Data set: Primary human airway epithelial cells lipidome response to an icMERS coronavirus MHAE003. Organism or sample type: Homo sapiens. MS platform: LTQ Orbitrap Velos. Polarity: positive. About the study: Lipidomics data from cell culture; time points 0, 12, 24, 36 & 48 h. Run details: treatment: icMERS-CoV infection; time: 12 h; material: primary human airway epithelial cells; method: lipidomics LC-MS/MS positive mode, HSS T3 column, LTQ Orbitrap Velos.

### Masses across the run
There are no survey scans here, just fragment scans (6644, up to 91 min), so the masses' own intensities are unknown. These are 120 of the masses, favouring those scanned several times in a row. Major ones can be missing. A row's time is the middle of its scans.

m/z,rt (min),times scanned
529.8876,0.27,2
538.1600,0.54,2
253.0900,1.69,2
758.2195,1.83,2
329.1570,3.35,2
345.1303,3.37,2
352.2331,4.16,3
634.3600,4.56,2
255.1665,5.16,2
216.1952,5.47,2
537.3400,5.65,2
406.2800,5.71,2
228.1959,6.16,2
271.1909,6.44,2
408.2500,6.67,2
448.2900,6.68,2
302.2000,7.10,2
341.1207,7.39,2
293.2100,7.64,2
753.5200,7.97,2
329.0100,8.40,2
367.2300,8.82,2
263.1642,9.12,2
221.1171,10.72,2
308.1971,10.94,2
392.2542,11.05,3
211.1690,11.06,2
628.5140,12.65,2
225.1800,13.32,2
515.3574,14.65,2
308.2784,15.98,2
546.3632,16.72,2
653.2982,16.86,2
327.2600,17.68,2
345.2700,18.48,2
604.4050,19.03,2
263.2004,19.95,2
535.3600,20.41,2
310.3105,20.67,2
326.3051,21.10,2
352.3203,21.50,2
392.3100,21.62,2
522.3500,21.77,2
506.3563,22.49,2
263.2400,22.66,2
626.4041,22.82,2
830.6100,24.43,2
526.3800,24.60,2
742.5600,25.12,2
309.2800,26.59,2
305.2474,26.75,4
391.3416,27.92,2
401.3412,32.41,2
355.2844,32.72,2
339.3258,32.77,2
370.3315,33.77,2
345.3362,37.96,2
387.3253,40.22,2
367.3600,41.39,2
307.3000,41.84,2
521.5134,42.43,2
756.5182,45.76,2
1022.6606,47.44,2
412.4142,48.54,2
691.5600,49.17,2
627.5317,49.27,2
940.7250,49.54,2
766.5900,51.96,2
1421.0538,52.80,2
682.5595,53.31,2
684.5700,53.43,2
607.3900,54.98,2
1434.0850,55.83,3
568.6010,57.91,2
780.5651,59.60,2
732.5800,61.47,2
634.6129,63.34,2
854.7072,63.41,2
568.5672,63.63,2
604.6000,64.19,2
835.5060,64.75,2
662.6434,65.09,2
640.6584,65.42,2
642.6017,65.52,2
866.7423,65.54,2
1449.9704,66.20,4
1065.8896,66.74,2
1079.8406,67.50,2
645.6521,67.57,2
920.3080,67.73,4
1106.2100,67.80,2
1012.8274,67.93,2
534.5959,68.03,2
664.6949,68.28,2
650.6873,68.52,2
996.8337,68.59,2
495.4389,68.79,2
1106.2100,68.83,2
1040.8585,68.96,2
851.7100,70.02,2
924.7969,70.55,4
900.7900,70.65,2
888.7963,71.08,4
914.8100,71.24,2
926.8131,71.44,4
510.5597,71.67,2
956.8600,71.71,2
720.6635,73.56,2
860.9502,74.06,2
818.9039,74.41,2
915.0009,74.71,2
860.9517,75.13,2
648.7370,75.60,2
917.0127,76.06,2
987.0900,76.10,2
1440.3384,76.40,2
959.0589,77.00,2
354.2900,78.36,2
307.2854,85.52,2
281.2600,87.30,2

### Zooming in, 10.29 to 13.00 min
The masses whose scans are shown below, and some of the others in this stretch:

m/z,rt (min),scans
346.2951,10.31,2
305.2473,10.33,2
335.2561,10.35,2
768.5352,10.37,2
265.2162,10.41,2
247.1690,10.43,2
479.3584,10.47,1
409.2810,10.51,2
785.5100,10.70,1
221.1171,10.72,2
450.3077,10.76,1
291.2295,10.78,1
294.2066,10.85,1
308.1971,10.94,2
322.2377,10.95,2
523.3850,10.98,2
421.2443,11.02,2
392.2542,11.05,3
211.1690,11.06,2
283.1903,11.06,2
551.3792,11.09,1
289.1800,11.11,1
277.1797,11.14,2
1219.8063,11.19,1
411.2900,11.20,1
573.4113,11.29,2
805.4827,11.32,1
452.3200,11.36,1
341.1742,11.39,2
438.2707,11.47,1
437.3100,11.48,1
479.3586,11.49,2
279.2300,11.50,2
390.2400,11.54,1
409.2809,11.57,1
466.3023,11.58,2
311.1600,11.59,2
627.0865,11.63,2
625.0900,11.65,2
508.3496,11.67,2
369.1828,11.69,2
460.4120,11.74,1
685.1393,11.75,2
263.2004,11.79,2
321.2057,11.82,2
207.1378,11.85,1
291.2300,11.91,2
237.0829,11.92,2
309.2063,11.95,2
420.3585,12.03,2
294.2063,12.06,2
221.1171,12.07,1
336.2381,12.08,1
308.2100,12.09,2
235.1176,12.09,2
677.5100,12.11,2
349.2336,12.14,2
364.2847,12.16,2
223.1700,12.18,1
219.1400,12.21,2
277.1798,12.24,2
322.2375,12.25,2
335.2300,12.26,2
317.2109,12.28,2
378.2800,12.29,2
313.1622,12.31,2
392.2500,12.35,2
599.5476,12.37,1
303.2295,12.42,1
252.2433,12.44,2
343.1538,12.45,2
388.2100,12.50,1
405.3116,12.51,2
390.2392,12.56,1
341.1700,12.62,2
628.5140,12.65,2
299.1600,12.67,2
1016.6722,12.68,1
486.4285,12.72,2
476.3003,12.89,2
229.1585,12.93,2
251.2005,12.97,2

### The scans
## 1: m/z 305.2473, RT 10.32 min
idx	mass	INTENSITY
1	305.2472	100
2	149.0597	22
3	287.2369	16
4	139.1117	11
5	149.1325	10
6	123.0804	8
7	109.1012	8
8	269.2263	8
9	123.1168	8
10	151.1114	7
Likely formula C20H32O2 ([M+H]+, ion C20H33O2+). (p = 0.78).
Candidates for C20H32O2 [M+H]+, with the chance of each: 0.05 CC1=CC=C(C(C)C)CCC(C)CC(=O)CC(C)CC(=O)C1; 0.04 CC1=CC=C(C(C)C)CCC2(C)OC2CCC(C)CC(=O)C1; 0.04 cladiellin (cladiella-6Z,11(17)-dien-3-ol), C=C1CCC(C(C)C)C2C1C1CC(C)=CCCC(C)(O)C2O1; 0.87 none of these
Assigned peaks: 305.2472 precursor; 287.2369 C20H31O+; 269.2263 C20H29+; 151.1114 C10H15O+; 149.1325 C11H17+; 149.0597 C9H9O2+; 139.1117 C9H15O+; 123.1168 C9H15+; 123.0804 C8H11O+; 109.1012 C8H13+

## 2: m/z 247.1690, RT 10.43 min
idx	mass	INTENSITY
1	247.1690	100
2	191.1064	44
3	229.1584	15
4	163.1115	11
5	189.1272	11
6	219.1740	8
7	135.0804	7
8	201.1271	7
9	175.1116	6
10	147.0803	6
The ion is C16H23O2+. (p = 1.00).
Assigned peaks: 247.1690 precursor; 229.1584 C16H21O+; 219.1740 C15H23O+; 201.1271 C14H17O+; 191.1064 C12H15O2+; 189.1272 C13H17O+; 175.1116 C12H15O+; 163.1115 C11H15O+; 147.0803 C10H11O+; 135.0804 C9H11O+

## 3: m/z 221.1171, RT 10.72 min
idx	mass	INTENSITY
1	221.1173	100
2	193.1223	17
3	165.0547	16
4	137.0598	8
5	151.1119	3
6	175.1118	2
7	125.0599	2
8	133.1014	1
The ion is C13H17O3+. (p = 1.00).
Assigned peaks: 221.1173 precursor; 193.1223 C12H17O2+; 175.1118 C12H15O+; 165.0547 C9H9O3+; 151.1119 C10H15O+; 137.0598 C8H9O2+; 133.1014 C10H13+; 125.0599 C7H9O2+

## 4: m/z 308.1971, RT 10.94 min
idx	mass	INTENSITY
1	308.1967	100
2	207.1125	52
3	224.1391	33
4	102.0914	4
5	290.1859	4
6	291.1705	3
The ion is C16H26N3O3+. (p = 1.00).
Assigned peaks: 308.1967 precursor; 291.1705 C16H23N2O3+; 290.1859 C16H24N3O2+; 224.1391 C11H18N3O2+; 207.1125 C11H15N2O2+; 102.0914 C5H12NO+

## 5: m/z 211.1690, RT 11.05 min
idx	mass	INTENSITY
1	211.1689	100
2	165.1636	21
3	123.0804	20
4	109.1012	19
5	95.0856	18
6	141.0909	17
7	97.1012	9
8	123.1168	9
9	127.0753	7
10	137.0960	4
Likely formula C13H22O2 ([M+H]+, ion C13H23O2+). (p = 0.96).
Candidates for C13H22O2 [M+H]+, with the chance of each: 0.18 2-heptyl-3,4-dimethyl-2H-furan-5-one, CCCCCCCC1OC(=O)C(C)=C1C; 0.07 5-methyl-3-(5-methylheptyl)furan-2(5H)-one, CCC(C)CCCCC1=CC(C)OC1=O; 0.75 none of these
Assigned peaks: 211.1689 precursor; 165.1636 C12H21+; 141.0909 C8H13O2+; 137.0960 C9H13O+; 127.0753 C7H11O2+; 123.1168 C9H15+; 123.0804 C8H11O+; 109.1012 C8H13+; 97.1012 C7H13+; 95.0856 C7H11+

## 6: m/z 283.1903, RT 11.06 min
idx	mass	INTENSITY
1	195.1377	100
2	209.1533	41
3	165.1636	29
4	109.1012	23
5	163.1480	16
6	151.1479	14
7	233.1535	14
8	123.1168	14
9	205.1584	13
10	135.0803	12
Likely formula C16H26O4 ([M+H]+, ion C16H27O4+). (p = 0.84).
Assigned peaks: 233.1535 C15H21O2+; 209.1533 C13H21O2+; 205.1584 C14H21O+; 195.1377 C12H19O2+; 165.1636 C12H21+; 163.1480 C12H19+; 151.1479 C11H19+; 135.0803 C9H11O+; 123.1168 C9H15+; 109.1012 C8H13+

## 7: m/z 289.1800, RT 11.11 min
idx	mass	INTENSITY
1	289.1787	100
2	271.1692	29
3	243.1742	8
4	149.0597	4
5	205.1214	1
Likely formula C18H24O3 ([M+H]+, ion C18H25O3+). (p = 0.93).
Assigned peaks: 289.1787 precursor; 271.1692 C18H23O2+; 243.1742 C17H23O+; 205.1214 C13H17O2+; 149.0597 C9H9O2+

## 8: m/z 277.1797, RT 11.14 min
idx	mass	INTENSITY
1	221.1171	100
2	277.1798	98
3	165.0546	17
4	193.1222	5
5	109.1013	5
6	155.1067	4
The ion is C17H25O3+. (p = 1.00).
Assigned peaks: 277.1798 precursor; 221.1171 C13H17O3+; 193.1222 C12H17O2+; 165.0546 C9H9O3+; 155.1067 C9H15O2+; 109.1013 C8H13+

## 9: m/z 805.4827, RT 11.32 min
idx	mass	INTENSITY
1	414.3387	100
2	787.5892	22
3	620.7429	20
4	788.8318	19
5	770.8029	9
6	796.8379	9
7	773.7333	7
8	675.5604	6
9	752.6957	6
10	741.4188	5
Best ion formula, uncertain: C42H66N6NaO8+. This ion alone may not settle the call. (p = 0.55).
Assigned peaks: 414.3387 C27H44NO2+

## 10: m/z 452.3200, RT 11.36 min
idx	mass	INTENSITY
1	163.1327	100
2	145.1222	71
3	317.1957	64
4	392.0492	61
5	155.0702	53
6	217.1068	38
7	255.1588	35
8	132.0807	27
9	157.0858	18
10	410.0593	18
The ion is C22H46NO8+. (p = 0.99).
Assigned peaks: 217.1068 C10H17O5+; 163.1327 C8H19O3+; 157.0858 C8H13O3+; 155.0702 C8H11O3+; 145.1222 C8H17O2+

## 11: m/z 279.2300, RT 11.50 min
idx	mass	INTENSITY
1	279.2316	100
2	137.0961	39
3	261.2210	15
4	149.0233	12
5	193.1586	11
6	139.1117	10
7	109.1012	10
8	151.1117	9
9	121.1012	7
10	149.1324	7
The ion is C18H31O2+. (p = 1.00).
Assigned peaks: 279.2316 precursor; 261.2210 C18H29O+; 193.1586 C13H21O+; 151.1117 C10H15O+; 149.1324 C11H17+; 139.1117 C9H15O+; 137.0961 C9H13O+; 121.1012 C9H13+; 109.1012 C8H13+

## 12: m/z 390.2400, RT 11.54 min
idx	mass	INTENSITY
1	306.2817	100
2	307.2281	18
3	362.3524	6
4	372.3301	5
Best ion formula, uncertain: C21H32N3O4+. A better scan would help confirm this. Some main peaks are unassigned, so the spectrum may be mixed.

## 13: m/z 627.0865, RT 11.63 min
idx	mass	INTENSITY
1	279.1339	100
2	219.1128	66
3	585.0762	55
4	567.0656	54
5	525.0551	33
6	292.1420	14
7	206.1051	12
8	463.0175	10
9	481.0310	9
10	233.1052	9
Mass differences fit C2H2O to 585.0762, C2H4O2 to 567.0656.

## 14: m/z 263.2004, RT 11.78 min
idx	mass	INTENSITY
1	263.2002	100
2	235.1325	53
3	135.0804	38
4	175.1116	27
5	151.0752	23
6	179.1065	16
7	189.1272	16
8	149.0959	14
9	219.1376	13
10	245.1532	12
Best ion formula, uncertain: C17H27O2+. (p = 0.89).
Assigned peaks: 263.2002 precursor; 219.1376 C14H19O2+; 189.1272 C13H17O+; 179.1065 C11H15O2+; 175.1116 C12H15O+; 151.0752 C9H11O2+; 149.0959 C10H13O+; 135.0804 C9H11O+

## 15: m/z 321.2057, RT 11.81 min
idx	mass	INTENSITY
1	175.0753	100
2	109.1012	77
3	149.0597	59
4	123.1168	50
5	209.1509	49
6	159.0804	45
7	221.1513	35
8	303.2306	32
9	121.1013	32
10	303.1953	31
Best ion formula, uncertain: C19H29O4+. (p = 0.81).
Assigned peaks: 303.1953 C19H27O3+; 175.0753 C11H11O2+; 159.0804 C11H11O+; 149.0597 C9H9O2+; 123.1168 C9H15+; 121.1013 C9H13+; 109.1012 C8H13+

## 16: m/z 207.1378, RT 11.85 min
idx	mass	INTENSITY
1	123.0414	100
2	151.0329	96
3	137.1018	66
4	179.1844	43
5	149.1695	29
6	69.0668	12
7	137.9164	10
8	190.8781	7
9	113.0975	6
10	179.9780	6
Best ion formula, uncertain: C13H19O2+. A better scan would help confirm this. Some main peaks are unassigned, so the spectrum may be mixed.

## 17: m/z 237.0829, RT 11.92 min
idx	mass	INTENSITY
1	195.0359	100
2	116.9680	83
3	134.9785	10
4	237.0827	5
Reads as inorganic or metal-containing ion. (p = 0.93)

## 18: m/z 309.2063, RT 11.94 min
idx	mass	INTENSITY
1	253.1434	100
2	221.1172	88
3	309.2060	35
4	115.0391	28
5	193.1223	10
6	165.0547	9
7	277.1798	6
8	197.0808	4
Likely formula C18H28O4 ([M+H]+, ion C18H29O4+). (p = 0.95).
Assigned peaks: 309.2060 precursor; 277.1798 C17H25O3+; 253.1434 C14H21O4+; 221.1172 C13H17O3+; 197.0808 C10H13O4+; 193.1223 C12H17O2+; 165.0547 C9H9O3+; 115.0391 C5H7O3+

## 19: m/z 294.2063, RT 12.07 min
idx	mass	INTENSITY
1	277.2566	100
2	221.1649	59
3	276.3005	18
Best ion formula, uncertain: C17H28NO3+. Some main peaks are unassigned, so the spectrum may be mixed.

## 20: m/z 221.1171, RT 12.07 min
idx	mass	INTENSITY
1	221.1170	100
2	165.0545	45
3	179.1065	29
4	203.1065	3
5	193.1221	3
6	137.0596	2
The ion is C13H17O3+. (p = 1.00).
Assigned peaks: 221.1170 precursor; 203.1065 C13H15O2+; 193.1221 C12H17O2+; 179.1065 C11H15O2+; 165.0545 C9H9O3+; 137.0596 C8H9O2+

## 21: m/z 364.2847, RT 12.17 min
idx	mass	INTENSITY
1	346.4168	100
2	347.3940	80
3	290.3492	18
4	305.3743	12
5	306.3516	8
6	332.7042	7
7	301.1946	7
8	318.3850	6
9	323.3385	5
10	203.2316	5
Best ion formula, uncertain: C22H38NO3+. A better scan would help confirm this. Some main peaks are unassigned, so the spectrum may be mixed.

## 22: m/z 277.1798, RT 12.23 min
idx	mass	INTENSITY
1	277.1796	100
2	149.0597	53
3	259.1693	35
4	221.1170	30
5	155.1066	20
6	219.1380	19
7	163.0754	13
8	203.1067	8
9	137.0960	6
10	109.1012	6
The ion is C17H25O3+. (p = 0.98).
Assigned peaks: 277.1796 precursor; 259.1693 C17H23O2+; 221.1170 C13H17O3+; 219.1380 C14H19O2+; 203.1067 C13H15O2+; 163.0754 C10H11O2+; 155.1066 C9H15O2+; 149.0597 C9H9O2+; 137.0960 C9H13O+; 109.1012 C8H13+

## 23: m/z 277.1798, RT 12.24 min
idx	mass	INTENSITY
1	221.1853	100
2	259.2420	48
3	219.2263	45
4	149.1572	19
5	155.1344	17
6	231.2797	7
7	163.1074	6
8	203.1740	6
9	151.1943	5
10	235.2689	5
The ion is C17H25O3+. A better scan would help confirm this. Some main peaks are unassigned, so the spectrum may be mixed.

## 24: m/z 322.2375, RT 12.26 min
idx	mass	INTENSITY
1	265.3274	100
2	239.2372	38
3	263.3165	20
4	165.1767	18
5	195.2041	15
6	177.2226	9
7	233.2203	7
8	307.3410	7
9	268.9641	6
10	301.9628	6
Best ion formula, uncertain: C19H32NO3+.

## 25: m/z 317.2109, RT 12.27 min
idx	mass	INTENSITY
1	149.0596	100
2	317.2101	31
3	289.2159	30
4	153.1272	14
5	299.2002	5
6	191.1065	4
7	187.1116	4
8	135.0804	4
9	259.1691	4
The ion is C20H29O3+. (p = 0.99).
Assigned peaks: 317.2101 precursor; 299.2002 C20H27O2+; 289.2159 C19H29O2+; 259.1691 C17H23O2+; 191.1065 C12H15O2+; 187.1116 C13H15O+; 153.1272 C10H17O+; 149.0596 C9H9O2+; 135.0804 C9H11O+

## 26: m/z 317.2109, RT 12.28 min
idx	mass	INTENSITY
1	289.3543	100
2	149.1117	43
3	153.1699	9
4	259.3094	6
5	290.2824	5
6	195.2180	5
The ion is C20H29O3+. A better scan would help confirm this. Some main peaks are unassigned, so the spectrum may be mixed.

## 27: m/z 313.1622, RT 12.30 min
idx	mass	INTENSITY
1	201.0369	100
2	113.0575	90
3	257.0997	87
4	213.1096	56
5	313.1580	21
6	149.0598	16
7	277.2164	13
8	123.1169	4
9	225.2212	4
Likely formula C14H26O6 ([M+Na]+, ion C14H26NaO6+). (p = 0.74).
Candidates for C14H26O6 [M+Na]+, with the chance of each: 0.14 CC(C)(C)OC(=O)OCCCCOC(=O)OC(C)(C)C (in silico); 0.86 none of these
Assigned peaks: 257.0997 C10H18NaO6+; 213.1096 C9H18NaO4+; 201.0369 C6H10NaO6+; 149.0598 C9H9O2+; 123.1169 C9H15+; 113.0575 C4H10NaO2+

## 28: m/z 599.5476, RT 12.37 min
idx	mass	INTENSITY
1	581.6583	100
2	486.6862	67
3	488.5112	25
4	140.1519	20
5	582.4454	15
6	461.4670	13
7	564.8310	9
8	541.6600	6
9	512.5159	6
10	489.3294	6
Reads as inorganic or metal-containing ion. (p = 0.65)

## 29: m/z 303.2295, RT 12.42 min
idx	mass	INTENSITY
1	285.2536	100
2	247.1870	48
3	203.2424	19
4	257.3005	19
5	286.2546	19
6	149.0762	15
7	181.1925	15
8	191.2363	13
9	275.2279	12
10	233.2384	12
Best ion formula, uncertain: C18H32NaO2+. This ion alone may not settle the call.

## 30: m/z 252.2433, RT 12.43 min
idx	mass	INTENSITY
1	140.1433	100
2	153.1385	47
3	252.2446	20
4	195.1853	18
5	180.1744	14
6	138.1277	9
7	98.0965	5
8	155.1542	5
Likely formula C15H29N3 ([M+H]+, ion C15H30N3+). (p = 0.98).
Assigned peaks: 252.2446 precursor; 195.1853 C12H23N2+; 180.1744 C12H22N+; 155.1542 C9H19N2+; 153.1385 C9H17N2+; 140.1433 C9H18N+; 138.1277 C9H16N+; 98.0965 C6H12N+

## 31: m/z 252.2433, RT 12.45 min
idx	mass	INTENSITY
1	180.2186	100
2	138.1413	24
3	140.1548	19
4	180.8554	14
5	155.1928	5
The ion is C15H30N3+. A better scan would help confirm this. Some main peaks are unassigned, so the spectrum may be mixed.

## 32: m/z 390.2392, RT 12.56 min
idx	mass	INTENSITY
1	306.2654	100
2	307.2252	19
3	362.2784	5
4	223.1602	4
Best ion formula, uncertain: C21H32N3O4+. A better scan would help confirm this. Some main peaks are unassigned, so the spectrum may be mixed.

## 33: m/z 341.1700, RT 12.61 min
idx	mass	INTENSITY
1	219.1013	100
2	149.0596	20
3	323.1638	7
Best ion formula, uncertain: C16H25N2O6+. (p = 0.61).
Assigned peaks: 219.1013 C13H15O3+; 149.0596 C9H9O2+

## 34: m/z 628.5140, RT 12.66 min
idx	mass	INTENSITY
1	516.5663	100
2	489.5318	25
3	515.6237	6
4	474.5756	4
Reads as inorganic or metal-containing ion. A better scan would help confirm this. (p = 0.77)

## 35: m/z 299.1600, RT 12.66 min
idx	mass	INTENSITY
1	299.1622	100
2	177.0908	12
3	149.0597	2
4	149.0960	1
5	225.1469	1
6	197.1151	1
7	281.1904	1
Ranked ion formulas (unconfirmed): C14H23N2O5+ 0.31.

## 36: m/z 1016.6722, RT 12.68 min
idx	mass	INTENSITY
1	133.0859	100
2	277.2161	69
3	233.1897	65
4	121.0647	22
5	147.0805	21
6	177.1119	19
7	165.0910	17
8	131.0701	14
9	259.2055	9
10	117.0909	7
Likely formula C50H94O19 ([M+NH4]+, ion C50H98NO19+). (p = 0.73).
Candidates for C50H94O19 [M+NH4]+, with the chance of each: 0.30 CC(C)(C)CC(C)(C)c1ccc(OCCOCCOCCOCCOCCOCCOCCOCCOCCOCCOCCOCCOCCOCCOCCOCCOCCOCCO)cc1; 0.28 CCCCCCCCc1ccc(OCCOCCOCCOCCOCCOCCOCCOCCOCCOCCOCCOCCOCCOCCOCCOCCOCCOCCO)cc1; 0.42 none of these
Assigned peaks: 277.2161 C18H29O2+; 259.2055 C18H27O+; 233.1897 C16H25O+; 177.1119 C8H17O4+; 165.0910 C10H13O2+; 147.0805 C10H11O+; 133.0859 C6H13O3+; 131.0701 C6H11O3+; 121.0647 C8H9O+; 117.0909 C6H13O2+

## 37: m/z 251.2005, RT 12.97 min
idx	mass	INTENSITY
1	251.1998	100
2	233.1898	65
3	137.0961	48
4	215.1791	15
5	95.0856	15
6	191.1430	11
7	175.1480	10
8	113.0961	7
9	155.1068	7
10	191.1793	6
The ion is C16H27O2+. (p = 1.00).
Assigned peaks: 251.1998 precursor; 233.1898 C16H25O+; 215.1791 C16H23+; 191.1793 C14H23+; 191.1430 C13H19O+; 175.1480 C13H19+; 155.1068 C9H15O2+; 137.0961 C9H13O+; 113.0961 C7H13O+; 95.0856 C7H11+

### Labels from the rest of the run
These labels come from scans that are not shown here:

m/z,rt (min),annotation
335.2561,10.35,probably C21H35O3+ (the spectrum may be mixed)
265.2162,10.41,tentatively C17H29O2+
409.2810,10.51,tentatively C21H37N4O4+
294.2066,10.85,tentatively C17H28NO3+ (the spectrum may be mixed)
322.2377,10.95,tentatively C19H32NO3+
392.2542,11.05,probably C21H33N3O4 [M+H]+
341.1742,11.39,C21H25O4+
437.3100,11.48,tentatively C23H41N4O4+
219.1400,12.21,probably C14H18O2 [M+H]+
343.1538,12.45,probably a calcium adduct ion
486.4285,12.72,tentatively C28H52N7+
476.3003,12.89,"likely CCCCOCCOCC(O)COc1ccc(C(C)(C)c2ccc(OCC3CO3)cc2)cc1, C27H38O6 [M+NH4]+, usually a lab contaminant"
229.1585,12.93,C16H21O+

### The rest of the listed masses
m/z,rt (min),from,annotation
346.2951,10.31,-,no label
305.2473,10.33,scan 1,probably C20H32O2 [M+H]+
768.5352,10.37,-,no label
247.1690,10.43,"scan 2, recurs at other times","C16H23O2+ (perhaps background, or a peak's tail)"
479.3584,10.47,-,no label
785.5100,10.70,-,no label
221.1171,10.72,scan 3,C13H17O3+
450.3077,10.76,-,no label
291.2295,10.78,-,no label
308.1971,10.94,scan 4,C16H26N3O3+
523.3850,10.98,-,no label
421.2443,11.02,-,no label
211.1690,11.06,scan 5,probably C13H22O2 [M+H]+
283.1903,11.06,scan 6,probably C16H26O4 [M+H]+
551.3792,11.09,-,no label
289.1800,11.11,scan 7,probably C18H24O3 [M+H]+
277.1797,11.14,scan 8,C17H25O3+
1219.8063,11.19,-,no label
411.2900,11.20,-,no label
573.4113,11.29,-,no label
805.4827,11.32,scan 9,tentatively C42H66N6NaO8+
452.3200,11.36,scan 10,C22H46NO8+
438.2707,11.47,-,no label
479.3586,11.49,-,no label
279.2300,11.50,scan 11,C18H31O2+
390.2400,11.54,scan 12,tentatively C21H32N3O4+ (the spectrum may be mixed)
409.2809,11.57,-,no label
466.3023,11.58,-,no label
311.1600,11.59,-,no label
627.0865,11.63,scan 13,no label
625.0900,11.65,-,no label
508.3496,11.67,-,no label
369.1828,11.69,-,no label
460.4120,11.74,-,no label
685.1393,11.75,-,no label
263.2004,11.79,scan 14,tentatively C17H27O2+
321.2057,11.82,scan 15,tentatively C19H29O4+
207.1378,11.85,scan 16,tentatively C13H19O2+ (the spectrum may be mixed)
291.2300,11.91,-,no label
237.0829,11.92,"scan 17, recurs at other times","probably an inorganic or metal-containing ion (perhaps background, or a peak's tail)"
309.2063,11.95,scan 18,probably C18H28O4 [M+H]+
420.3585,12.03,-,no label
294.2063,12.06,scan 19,tentatively C17H28NO3+ (the spectrum may be mixed)
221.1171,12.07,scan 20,C13H17O3+
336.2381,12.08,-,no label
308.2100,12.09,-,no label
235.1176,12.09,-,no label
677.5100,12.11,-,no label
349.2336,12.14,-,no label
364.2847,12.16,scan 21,tentatively C22H38NO3+ (the spectrum may be mixed)
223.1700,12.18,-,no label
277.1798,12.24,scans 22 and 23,C17H25O3+
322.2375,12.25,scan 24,tentatively C19H32NO3+
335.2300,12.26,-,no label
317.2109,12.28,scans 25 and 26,C20H29O3+
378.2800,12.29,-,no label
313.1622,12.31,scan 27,probably C14H26O6 [M+Na]+
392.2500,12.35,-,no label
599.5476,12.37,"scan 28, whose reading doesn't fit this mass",no label
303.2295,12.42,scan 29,tentatively C18H32NaO2+
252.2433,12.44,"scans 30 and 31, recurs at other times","probably C15H29N3 [M+H]+ (perhaps background, or a peak's tail)"
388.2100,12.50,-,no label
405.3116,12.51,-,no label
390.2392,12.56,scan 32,tentatively C21H32N3O4+ (the spectrum may be mixed)
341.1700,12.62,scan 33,tentatively C16H25N2O6+
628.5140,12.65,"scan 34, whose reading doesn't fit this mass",no label
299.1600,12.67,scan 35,no label
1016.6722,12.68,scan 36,probably C50H94O19 [M+NH4]+
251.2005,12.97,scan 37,C16H27O2+